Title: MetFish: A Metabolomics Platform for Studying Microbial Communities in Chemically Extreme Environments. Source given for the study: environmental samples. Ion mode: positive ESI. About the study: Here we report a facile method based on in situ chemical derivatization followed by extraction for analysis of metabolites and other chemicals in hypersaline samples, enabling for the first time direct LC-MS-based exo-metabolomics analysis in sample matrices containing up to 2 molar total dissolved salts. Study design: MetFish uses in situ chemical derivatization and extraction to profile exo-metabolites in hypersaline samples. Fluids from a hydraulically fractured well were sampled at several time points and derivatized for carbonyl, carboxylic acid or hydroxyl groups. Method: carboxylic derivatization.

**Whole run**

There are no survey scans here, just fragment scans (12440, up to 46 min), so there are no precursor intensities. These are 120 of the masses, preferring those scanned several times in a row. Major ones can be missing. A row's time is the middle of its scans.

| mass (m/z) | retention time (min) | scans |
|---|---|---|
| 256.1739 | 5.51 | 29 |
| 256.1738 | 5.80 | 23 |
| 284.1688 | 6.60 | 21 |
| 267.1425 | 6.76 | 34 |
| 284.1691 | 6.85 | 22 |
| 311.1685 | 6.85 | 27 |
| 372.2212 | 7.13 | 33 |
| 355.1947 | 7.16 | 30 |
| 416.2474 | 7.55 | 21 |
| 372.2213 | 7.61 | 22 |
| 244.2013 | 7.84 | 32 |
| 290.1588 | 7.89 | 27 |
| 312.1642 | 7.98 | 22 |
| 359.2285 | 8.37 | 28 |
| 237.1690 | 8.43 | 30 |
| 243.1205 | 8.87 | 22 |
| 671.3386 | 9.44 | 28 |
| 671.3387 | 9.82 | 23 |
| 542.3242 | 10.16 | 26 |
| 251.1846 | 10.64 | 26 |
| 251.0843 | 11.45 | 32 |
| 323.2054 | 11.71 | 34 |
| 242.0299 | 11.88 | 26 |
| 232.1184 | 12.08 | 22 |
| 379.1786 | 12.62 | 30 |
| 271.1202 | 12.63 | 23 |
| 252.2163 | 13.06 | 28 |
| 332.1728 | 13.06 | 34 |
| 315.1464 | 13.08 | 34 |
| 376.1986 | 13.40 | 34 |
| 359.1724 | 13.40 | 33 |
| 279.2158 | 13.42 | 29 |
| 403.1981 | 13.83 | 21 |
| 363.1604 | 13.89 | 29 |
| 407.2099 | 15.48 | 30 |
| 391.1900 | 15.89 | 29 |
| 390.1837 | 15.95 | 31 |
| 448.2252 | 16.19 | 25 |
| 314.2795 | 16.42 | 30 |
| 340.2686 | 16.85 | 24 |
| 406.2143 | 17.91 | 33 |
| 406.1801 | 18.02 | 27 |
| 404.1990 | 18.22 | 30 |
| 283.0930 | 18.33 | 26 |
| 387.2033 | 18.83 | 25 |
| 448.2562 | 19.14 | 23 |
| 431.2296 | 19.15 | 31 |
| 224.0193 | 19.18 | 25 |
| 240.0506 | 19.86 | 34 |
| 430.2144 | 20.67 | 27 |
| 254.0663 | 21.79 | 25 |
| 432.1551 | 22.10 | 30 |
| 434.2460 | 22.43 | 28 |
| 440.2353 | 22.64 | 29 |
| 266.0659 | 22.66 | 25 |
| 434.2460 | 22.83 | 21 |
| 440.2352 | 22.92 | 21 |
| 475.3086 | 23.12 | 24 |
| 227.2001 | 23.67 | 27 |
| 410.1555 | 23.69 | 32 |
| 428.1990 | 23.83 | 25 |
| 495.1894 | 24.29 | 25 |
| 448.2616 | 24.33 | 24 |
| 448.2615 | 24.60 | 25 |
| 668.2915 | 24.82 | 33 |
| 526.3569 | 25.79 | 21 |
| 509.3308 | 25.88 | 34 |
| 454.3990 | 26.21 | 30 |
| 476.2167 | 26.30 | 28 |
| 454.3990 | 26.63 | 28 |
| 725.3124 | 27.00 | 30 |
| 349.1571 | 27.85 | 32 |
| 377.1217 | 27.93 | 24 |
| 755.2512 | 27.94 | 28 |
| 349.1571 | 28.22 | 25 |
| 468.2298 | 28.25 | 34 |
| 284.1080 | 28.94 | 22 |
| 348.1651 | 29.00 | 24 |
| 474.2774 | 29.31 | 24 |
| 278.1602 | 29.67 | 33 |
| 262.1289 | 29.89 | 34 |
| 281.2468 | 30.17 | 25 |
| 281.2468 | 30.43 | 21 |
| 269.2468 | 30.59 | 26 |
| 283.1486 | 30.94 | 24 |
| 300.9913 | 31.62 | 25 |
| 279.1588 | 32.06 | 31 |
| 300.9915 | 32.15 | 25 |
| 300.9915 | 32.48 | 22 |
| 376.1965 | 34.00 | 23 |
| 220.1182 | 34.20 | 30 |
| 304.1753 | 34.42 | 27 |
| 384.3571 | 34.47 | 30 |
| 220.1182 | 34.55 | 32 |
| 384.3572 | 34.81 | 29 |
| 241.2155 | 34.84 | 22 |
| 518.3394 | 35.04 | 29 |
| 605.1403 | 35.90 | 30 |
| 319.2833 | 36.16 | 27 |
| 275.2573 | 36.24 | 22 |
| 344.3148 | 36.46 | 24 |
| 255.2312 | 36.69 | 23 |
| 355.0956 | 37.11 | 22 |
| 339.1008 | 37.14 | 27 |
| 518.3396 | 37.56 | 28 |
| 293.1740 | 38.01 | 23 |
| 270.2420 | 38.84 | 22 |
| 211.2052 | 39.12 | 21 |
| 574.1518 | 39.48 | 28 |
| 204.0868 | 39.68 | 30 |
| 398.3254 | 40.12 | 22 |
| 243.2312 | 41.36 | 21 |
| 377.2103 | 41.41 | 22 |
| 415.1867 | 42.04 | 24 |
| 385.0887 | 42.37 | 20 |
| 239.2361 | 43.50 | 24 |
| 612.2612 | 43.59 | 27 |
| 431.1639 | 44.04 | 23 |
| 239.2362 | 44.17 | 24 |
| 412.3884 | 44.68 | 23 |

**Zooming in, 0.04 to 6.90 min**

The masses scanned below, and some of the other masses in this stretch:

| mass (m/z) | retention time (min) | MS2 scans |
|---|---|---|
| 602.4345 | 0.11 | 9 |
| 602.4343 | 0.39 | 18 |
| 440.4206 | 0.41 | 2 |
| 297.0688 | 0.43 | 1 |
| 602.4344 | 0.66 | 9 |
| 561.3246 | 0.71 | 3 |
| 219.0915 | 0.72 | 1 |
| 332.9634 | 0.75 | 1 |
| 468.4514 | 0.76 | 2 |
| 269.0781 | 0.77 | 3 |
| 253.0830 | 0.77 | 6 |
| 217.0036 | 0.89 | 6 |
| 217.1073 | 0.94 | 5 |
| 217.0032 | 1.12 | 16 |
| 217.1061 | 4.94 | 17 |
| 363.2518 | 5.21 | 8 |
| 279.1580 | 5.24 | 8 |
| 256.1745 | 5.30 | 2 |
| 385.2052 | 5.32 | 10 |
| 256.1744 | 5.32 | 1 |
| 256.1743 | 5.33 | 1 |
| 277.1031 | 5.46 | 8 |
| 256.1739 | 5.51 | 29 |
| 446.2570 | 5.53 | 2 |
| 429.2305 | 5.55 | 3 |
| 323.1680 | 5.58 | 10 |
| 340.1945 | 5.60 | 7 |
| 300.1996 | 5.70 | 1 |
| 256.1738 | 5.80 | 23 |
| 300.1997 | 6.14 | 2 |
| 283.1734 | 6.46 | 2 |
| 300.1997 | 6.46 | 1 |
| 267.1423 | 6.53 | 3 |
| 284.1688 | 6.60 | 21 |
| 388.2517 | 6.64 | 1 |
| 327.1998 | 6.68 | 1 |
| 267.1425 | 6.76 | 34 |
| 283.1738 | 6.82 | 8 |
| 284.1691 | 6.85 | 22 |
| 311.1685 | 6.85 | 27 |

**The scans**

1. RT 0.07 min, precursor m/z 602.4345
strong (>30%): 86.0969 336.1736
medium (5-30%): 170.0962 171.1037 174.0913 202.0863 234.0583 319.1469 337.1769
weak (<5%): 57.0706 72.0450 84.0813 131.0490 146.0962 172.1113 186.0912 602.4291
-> Likely formula C35H59N3O3S ([M+H]+, ion C35H60N3O3S+). Confidence 0.93. Likely class: Naphthalenes.
Chance of each structure for C35H59N3O3S [M+H]+: CCCCCCCCCCCCCCCCCC(=O)NCCCCCNS(=O)(=O)c1cccc2c(N(C)C)cccc12 (in silico) 21% | none of these 79%
Peak assignments: 86.0969 = C5H12N+ | 170.0962 = C12H12N+ | 174.0913 = C11H12NO+ | 202.0863 = C12H12NO2+ | 234.0583 = C12H12NO2S+ | 319.1469 = C17H23N2O2S+ | 336.1736 = C17H26N3O2S+ | 602.4291 = C35H60N3O3S+ (precursor)

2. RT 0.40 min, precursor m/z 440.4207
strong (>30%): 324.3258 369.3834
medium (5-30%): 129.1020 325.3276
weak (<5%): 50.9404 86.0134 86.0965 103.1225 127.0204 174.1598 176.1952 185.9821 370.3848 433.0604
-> Tentative formulas, best first: C26H54N3O2+ 0.27.

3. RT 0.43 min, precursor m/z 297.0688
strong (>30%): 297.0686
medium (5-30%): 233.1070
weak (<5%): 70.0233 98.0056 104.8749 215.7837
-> Ion formula probably C16H13N2O2S+. Confidence 0.58.
Chance of each structure for C16H12N2O2S [M+H]+: 9-methyl-5H-quinolino[8,7-c][1,2]benzothiazine 6,6-dioxide, Cc1ccc2c(c1)-c1ccc3cccnc3c1NS2(=O)=O 21% | none of these 79%
Peak assignments: 98.0056 = C4H4NS+ | 233.1070 = C16H13N2+ | 297.0686 = C16H13N2O2S+ (precursor)

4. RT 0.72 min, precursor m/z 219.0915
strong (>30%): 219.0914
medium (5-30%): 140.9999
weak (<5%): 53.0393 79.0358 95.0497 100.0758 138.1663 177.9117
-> Low-mass fragments fit 100.0758 C5H10NO+, 95.0497 C6H7O+, 53.0393 C4H5+.

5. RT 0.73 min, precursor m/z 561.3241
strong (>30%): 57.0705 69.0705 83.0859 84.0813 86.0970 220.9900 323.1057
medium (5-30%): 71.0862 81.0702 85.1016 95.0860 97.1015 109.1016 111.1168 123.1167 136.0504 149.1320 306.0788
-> Low-mass fragments fit 123.1167 C9H15+, 111.1168 C8H15+, 109.1016 C8H13+, 97.1015 C7H13+, 95.0860 C7H11+, 86.0970 C5H12N+, 85.1016 C6H13+, 84.0813 C5H10N+, 83.0859 C6H11+, 81.0702 C6H9+, 71.0862 C5H11+, 69.0705 C5H9+, 57.0705 C4H9+. Often a marker: 86.0970 (leucine or isoleucine immonium), 84.0813 (lysine or pipecolate immonium); isomers are possible.

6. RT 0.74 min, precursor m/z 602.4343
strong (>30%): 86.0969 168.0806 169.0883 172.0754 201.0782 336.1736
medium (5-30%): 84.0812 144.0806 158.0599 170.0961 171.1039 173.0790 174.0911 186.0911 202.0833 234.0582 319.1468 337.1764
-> Likely formula C35H59N3O3S ([M+H]+, ion C35H60N3O3S+). Confidence 0.93. Likely class: Naphthalenes.
Chance of each structure for C35H59N3O3S [M+H]+: CCCCCCCCCCCCCCCCCC(=O)NCCCCCNS(=O)(=O)c1cccc2c(N(C)C)cccc12 (in silico) 21% | none of these 79%
Peak assignments: 84.0812 = C5H10N+ | 86.0969 = C5H12N+ | 144.0806 = C10H10N+ | 158.0599 = C10H8NO+ | 169.0883 = C12H11N+• | 170.0961 = C12H12N+ | 171.1039 = C12H13N+• | 172.0754 = C11H10NO+ | 174.0911 = C11H12NO+ | 186.0911 = C12H12NO+ | 201.0782 = C12H11NO2+• | 234.0582 = C12H12NO2S+ | 319.1468 = C17H23N2O2S+ | 336.1736 = C17H26N3O2S+

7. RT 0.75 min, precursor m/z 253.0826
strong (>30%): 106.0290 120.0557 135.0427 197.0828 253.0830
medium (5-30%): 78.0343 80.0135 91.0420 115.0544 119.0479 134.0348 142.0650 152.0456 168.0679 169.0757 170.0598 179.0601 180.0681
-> Likely formula C12H8N6O ([M+H]+, ion C12H9N6O+). Confidence 0.96. Likely class: Benzotriazoles.
Chance of each structure for C12H8N6O [M+H]+: 1-(benzotriazol-1-yloxy)benzotriazole, c1ccc2c(c1)nnn2On1nnc2ccccc21 18% | 5-(2H-benzotriazol-5-yloxy)-2H-benzotriazole, c1cc2n[nH]nc2cc1Oc1ccc2n[nH]nc2c1 5% | none of these 77%
Peak assignments: 78.0343 = C5H4N+ | 80.0135 = C4H2NO+ | 106.0290 = C6H4NO+ | 119.0479 = C6H5N3+• | 120.0557 = C6H6N3+ | 134.0348 = C6H4N3O+ | 135.0427 = C6H5N3O+• | 197.0828 = C11H9N4+ | 253.0830 = C12H9N6O+ (precursor)

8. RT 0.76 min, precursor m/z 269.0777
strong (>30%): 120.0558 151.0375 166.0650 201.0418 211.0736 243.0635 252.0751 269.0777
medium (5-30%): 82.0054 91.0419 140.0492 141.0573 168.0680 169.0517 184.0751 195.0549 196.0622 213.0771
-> Reads as calcium adduct ion (CaC8H18N2O4Na+). Confidence 0.61.

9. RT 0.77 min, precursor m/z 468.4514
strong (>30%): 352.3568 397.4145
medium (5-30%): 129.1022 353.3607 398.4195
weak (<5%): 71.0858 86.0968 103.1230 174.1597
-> Tentative formulas, best first: C28H58N3O2+ 0.66. Top candidate: [M+H]+ of C28H57N3O2. Assuming C28H58N3O2+: assigned ions: 397.4145 C25H53N2O+, 352.3568 C23H46NO+, 129.1022 C6H13N2O+, 86.0968 C5H12N+.

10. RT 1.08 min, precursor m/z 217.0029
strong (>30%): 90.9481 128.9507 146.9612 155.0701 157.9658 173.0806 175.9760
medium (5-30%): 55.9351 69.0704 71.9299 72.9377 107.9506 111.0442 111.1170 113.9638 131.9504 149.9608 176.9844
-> Likely inorganic or metal-containing ion. Confidence 0.80.

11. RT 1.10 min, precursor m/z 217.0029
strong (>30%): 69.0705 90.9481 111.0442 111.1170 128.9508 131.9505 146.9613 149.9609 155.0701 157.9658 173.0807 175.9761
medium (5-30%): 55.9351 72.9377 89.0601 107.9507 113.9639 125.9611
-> Likely inorganic or metal-containing ion. Confidence 0.80.

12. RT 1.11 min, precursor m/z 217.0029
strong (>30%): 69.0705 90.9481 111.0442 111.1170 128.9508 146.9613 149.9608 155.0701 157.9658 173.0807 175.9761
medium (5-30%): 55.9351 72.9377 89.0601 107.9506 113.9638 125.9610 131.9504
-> Likely inorganic or metal-containing ion. Confidence 0.80.

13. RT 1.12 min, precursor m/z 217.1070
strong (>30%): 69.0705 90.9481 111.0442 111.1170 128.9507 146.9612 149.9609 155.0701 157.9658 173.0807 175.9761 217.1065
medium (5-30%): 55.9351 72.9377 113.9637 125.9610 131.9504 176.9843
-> Ion formula probably C10H17O5+. A better scan would help confirm this. Much of the strong signal is not assigned to this ion.

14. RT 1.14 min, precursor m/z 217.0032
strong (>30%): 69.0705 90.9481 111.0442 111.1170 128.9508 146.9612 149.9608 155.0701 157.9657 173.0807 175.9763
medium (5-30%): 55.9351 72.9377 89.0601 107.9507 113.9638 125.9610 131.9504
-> Likely inorganic or metal-containing ion. Confidence 0.80.

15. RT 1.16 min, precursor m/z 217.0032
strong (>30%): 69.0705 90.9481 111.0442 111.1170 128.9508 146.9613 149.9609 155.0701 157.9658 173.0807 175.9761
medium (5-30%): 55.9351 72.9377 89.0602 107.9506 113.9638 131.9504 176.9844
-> Likely inorganic or metal-containing ion. Confidence 0.80.

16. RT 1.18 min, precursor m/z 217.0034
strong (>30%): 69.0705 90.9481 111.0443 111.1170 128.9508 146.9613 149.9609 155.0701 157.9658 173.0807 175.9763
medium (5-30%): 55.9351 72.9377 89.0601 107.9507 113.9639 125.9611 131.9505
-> Likely inorganic or metal-containing ion. Confidence 0.80.

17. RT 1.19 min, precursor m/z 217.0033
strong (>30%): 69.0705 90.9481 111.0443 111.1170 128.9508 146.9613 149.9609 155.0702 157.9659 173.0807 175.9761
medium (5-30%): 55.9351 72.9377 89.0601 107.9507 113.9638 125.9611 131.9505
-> Likely inorganic or metal-containing ion. Confidence 0.80.

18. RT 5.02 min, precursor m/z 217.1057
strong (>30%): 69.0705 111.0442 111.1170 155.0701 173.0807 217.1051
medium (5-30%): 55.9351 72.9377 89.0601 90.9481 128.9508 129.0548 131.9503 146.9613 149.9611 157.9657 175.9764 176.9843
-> Tentative formulas, best first: C10H17O5+ 0.77. Top candidate: [M+H]+ of C10H16O5. Assuming C10H17O5+: fragments: 173.0807 C8H13O4+, 155.0701 C8H11O3+, 129.0548 C6H9O3+, 111.1170 C8H15+, 111.0442 C6H7O2+, 89.0601 C4H9O2+, 69.0705 C5H9+.

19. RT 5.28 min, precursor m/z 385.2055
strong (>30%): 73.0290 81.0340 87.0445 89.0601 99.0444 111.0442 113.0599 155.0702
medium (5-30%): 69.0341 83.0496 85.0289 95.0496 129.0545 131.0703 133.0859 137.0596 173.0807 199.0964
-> Likely formula C16H32O10 ([M+H]+, ion C16H33O10+). Confidence 0.94.
Peak assignments: 69.0341 = C4H5O+ | 73.0290 = C3H5O2+ | 81.0340 = C5H5O+ | 83.0496 = C5H7O+ | 85.0289 = C4H5O2+ | 87.0445 = C4H7O2+ | 89.0601 = C4H9O2+ | 95.0496 = C6H7O+ | 99.0444 = C5H7O2+ | 111.0442 = C6H7O2+ | 113.0599 = C6H9O2+ | 129.0545 = C6H9O3+ | 131.0703 = C6H11O3+ | 133.0859 = C6H13O3+ | 137.0596 = C8H9O2+ | 155.0702 = C8H11O3+ | 173.0807 = C8H13O4+ | 199.0964 = C10H15O4+

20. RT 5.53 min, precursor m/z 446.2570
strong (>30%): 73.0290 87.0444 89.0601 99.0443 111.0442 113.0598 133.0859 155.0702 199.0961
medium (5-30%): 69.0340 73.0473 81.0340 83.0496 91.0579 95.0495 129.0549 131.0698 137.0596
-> Low-mass fragments fit 129.0549 C6H9O3+, 113.0598 C6H9O2+, 111.0442 C6H7O2+, 99.0443 C5H7O2+, 95.0495 C6H7O+, 89.0601 C4H9O2+, 87.0444 C4H7O2+, 83.0496 C5H7O+, 81.0340 C5H5O+, 73.0290 C3H5O2+, 69.0340 C4H5O+. Often a marker: 89.0601 (polyethylene glycol unit); isomers are possible. Tentative formulas, best first: C22H40NO6S+ 0.18.

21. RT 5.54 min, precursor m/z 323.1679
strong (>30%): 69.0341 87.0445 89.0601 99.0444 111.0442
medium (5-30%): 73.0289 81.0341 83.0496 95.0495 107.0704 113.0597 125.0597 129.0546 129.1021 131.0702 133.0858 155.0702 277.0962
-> Low-mass fragments fit 111.0442 C6H7O2+, 107.0704 C4H11O3+, 99.0444 C5H7O2+, 95.0495 C6H7O+, 89.0601 C4H9O2+, 87.0445 C4H7O2+, 83.0496 C5H7O+, 81.0341 C5H5O+, 73.0289 C3H5O2+, 69.0341 C4H5O+. Often a marker: 89.0601 (polyethylene glycol unit); isomers are possible. Tentative formulas, best first: C14H27O8+ 0.26.

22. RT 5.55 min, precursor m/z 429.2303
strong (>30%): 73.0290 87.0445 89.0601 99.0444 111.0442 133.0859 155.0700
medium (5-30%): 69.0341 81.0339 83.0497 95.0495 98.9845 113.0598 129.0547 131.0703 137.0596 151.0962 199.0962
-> Likely formula C18H36O11 ([M+H]+, ion C18H37O11+). Confidence 0.82. Likely class: Organooxygen compounds.
Peak assignments: 69.0341 = C4H5O+ | 73.0290 = C3H5O2+ | 81.0339 = C5H5O+ | 83.0497 = C5H7O+ | 87.0445 = C4H7O2+ | 89.0601 = C4H9O2+ | 95.0495 = C6H7O+ | 99.0444 = C5H7O2+ | 111.0442 = C6H7O2+ | 113.0598 = C6H9O2+ | 129.0547 = C6H9O3+ | 131.0703 = C6H11O3+ | 133.0859 = C6H13O3+ | 137.0596 = C8H9O2+ | 151.0962 = C6H15O4+ | 155.0700 = C8H11O3+ | 199.0962 = C10H15O4+

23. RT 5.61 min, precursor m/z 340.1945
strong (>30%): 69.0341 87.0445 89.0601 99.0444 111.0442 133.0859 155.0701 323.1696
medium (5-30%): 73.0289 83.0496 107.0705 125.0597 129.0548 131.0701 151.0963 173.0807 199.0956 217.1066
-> Likely formula C14H26O8 ([M+NH4]+, ion C14H30NO8+). Confidence 0.79.
Peak assignments: 69.0341 = C4H5O+ | 73.0289 = C3H5O2+ | 83.0496 = C5H7O+ | 87.0445 = C4H7O2+ | 89.0601 = C4H9O2+ | 99.0444 = C5H7O2+ | 107.0705 = C4H11O3+ | 111.0442 = C6H7O2+ | 125.0597 = C7H9O2+ | 129.0548 = C6H9O3+ | 131.0701 = C6H11O3+ | 133.0859 = C6H13O3+ | 151.0963 = C6H15O4+ | 155.0701 = C8H11O3+ | 173.0807 = C8H13O4+ | 323.1696 = C14H27O8+

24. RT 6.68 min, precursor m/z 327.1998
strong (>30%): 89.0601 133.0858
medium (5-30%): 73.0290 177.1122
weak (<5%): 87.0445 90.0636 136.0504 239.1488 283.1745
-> Best structure, with high confidence: heptaethylene glycol, OCCOCCOCCOCCOCCOCCOCCO (C14H30O8, [M+H]+). Confidence 0.99. Likely class: Organooxygen compounds.
Chance of each structure for C14H30O8 [M+H]+: heptaethylene glycol, OCCOCCOCCOCCOCCOCCOCCO 99% | none of these 1%
Peak assignments: 73.0290 = C3H5O2+ | 89.0601 = C4H9O2+ | 133.0858 = C6H13O3+ | 177.1122 = C8H17O4+

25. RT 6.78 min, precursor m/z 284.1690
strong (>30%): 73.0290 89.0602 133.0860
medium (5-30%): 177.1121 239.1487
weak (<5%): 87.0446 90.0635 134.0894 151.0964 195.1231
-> Likely formula C11H22O7 ([M+NH4]+, ion C11H26NO7+). Confidence 0.94. Likely class: Carboxylic acids and derivatives.
Chance of each structure for C11H22O7 [M+NH4]+: O=COCCOCCOCCOCCOCCO (in silico) 21% | none of these 79%
Peak assignments: 73.0290 = C3H5O2+ | 89.0602 = C4H9O2+ | 133.0860 = C6H13O3+ | 177.1121 = C8H17O4+ | 239.1487 = C10H23O6+

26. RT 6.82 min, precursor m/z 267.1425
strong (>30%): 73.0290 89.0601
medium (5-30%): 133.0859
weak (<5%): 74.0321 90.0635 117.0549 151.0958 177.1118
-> Likely formula C11H22O7 ([M+H]+, ion C11H23O7+). Confidence 0.99. Likely class: Carboxylic acids and derivatives.
Chance of each structure for C11H22O7 [M+H]+: O=COCCOCCOCCOCCOCCO (in silico) 22% | none of these 78%
Peak assignments: 73.0290 = C3H5O2+ | 89.0601 = C4H9O2+ | 133.0859 = C6H13O3+

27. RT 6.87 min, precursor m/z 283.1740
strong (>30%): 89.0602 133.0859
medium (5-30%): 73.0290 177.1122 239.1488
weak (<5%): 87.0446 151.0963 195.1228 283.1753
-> [M+H]+, C12H26O7, OCCOCCOCCOCCOCCOCCO, Hexaethylene glycol [level 2]. Compound class: Organic oxygen compounds / Organooxygen compounds.
Peak assignments: 87.0446 = C4H7O2+ | 89.0602 = C4H9O2+ | 133.0859 = C6H13O3+ | 151.0963 = C6H15O4+ | 177.1122 = C8H17O4+ | 195.1228 = C8H19O5+ | 239.1488 = C10H23O6+ | 283.1753 = C12H27O7+ (precursor)

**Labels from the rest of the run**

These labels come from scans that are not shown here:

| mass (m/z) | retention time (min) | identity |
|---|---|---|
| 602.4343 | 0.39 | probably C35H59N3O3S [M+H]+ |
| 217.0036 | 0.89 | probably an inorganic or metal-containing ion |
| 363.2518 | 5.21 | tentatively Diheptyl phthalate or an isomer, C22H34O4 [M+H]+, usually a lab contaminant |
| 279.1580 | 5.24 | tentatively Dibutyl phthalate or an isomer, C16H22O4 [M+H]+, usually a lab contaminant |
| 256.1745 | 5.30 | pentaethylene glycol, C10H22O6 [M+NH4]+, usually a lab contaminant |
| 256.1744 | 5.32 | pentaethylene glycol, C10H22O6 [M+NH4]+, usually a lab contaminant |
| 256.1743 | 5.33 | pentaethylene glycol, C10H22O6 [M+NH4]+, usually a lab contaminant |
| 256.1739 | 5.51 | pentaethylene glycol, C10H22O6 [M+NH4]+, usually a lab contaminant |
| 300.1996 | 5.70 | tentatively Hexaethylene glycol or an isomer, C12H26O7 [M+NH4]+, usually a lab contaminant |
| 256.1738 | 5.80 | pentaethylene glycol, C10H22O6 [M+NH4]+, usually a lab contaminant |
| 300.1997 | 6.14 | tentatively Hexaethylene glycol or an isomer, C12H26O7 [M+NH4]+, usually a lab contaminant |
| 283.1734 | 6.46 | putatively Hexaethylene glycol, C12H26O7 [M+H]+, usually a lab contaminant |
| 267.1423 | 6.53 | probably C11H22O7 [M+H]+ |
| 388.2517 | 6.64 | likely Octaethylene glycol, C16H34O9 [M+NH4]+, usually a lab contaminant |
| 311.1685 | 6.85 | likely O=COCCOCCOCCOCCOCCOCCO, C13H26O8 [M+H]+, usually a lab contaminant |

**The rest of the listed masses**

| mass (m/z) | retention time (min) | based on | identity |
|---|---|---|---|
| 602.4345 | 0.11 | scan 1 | probably C35H59N3O3S [M+H]+ |
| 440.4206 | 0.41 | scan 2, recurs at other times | no label (perhaps background, or a peak's tail) |
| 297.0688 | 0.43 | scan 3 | tentatively C16H13N2O2S+ |
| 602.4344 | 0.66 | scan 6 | probably C35H59N3O3S [M+H]+ |
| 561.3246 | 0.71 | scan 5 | no label |
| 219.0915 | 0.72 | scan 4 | no label |
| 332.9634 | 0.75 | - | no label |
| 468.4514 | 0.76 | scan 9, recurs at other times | no label (perhaps background, or a peak's tail) |
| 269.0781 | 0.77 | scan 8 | probably a calcium adduct ion |
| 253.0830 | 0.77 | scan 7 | probably C12H8N6O [M+H]+ |
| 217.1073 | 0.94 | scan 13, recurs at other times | tentatively C10H17O5+ (the spectrum may be mixed) (perhaps background, or a peak's tail) |
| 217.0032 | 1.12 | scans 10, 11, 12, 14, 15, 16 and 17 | probably an inorganic or metal-containing ion |
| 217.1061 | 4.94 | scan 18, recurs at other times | no label (perhaps background, or a peak's tail) |
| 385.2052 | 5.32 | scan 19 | probably C16H32O10 [M+H]+ |
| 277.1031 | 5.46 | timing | probably [M+K]+ of the molecule that gives 256.1739 (pentaethylene glycol), usually a lab contaminant |
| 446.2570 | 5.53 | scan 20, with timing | probably [M+NH4]+ of the molecule that gives 429.2305 (C18H36O11) |
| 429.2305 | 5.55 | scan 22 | probably C18H36O11 [M+H]+ |
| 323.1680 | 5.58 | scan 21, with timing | probably [M+H]+ of the molecule that gives 340.1945 (C14H26O8) |
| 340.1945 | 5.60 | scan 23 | probably C14H26O8 [M+NH4]+ |
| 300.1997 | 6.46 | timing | probably [M+NH4]+ of the molecule that gives 283.1734 (putatively Hexaethylene glycol), usually a lab contaminant |
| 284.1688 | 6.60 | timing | probably [M+NH4]+ of the molecule that gives 267.1423 (C11H22O7) |
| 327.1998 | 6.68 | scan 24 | heptaethylene glycol, C14H30O8 [M+H]+, usually a lab contaminant |
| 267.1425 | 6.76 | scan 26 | probably C11H22O7 [M+H]+ |
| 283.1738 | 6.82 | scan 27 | putatively Hexaethylene glycol, C12H26O7 [M+H]+, usually a lab contaminant |
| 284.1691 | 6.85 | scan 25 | probably C11H22O7 [M+NH4]+ |

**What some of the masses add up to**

- At 5.51 min, 2 masses probably come from one molecule, pentaethylene glycol (C10H22O6), usually a lab contaminant: 256.1739 [M+NH4]+ and 277.1031 [M+K]+.
- At 5.55 min, 2 masses probably come from one molecule, C18H36O11: 429.2305 [M+H]+ and 446.2570 [M+NH4]+.
- At 5.60 min, 2 masses probably come from one molecule, C14H26O8: 340.1945 [M+NH4]+ and 323.1680 [M+H]+.
- At 6.46 min, 2 masses probably come from one molecule, putatively Hexaethylene glycol (C12H26O7), usually a lab contaminant: 283.1734 [M+H]+ and 300.1997 [M+NH4]+.
- At 6.53 min, 2 masses probably come from one molecule, C11H22O7: 267.1423 [M+H]+ and 284.1688 [M+NH4]+.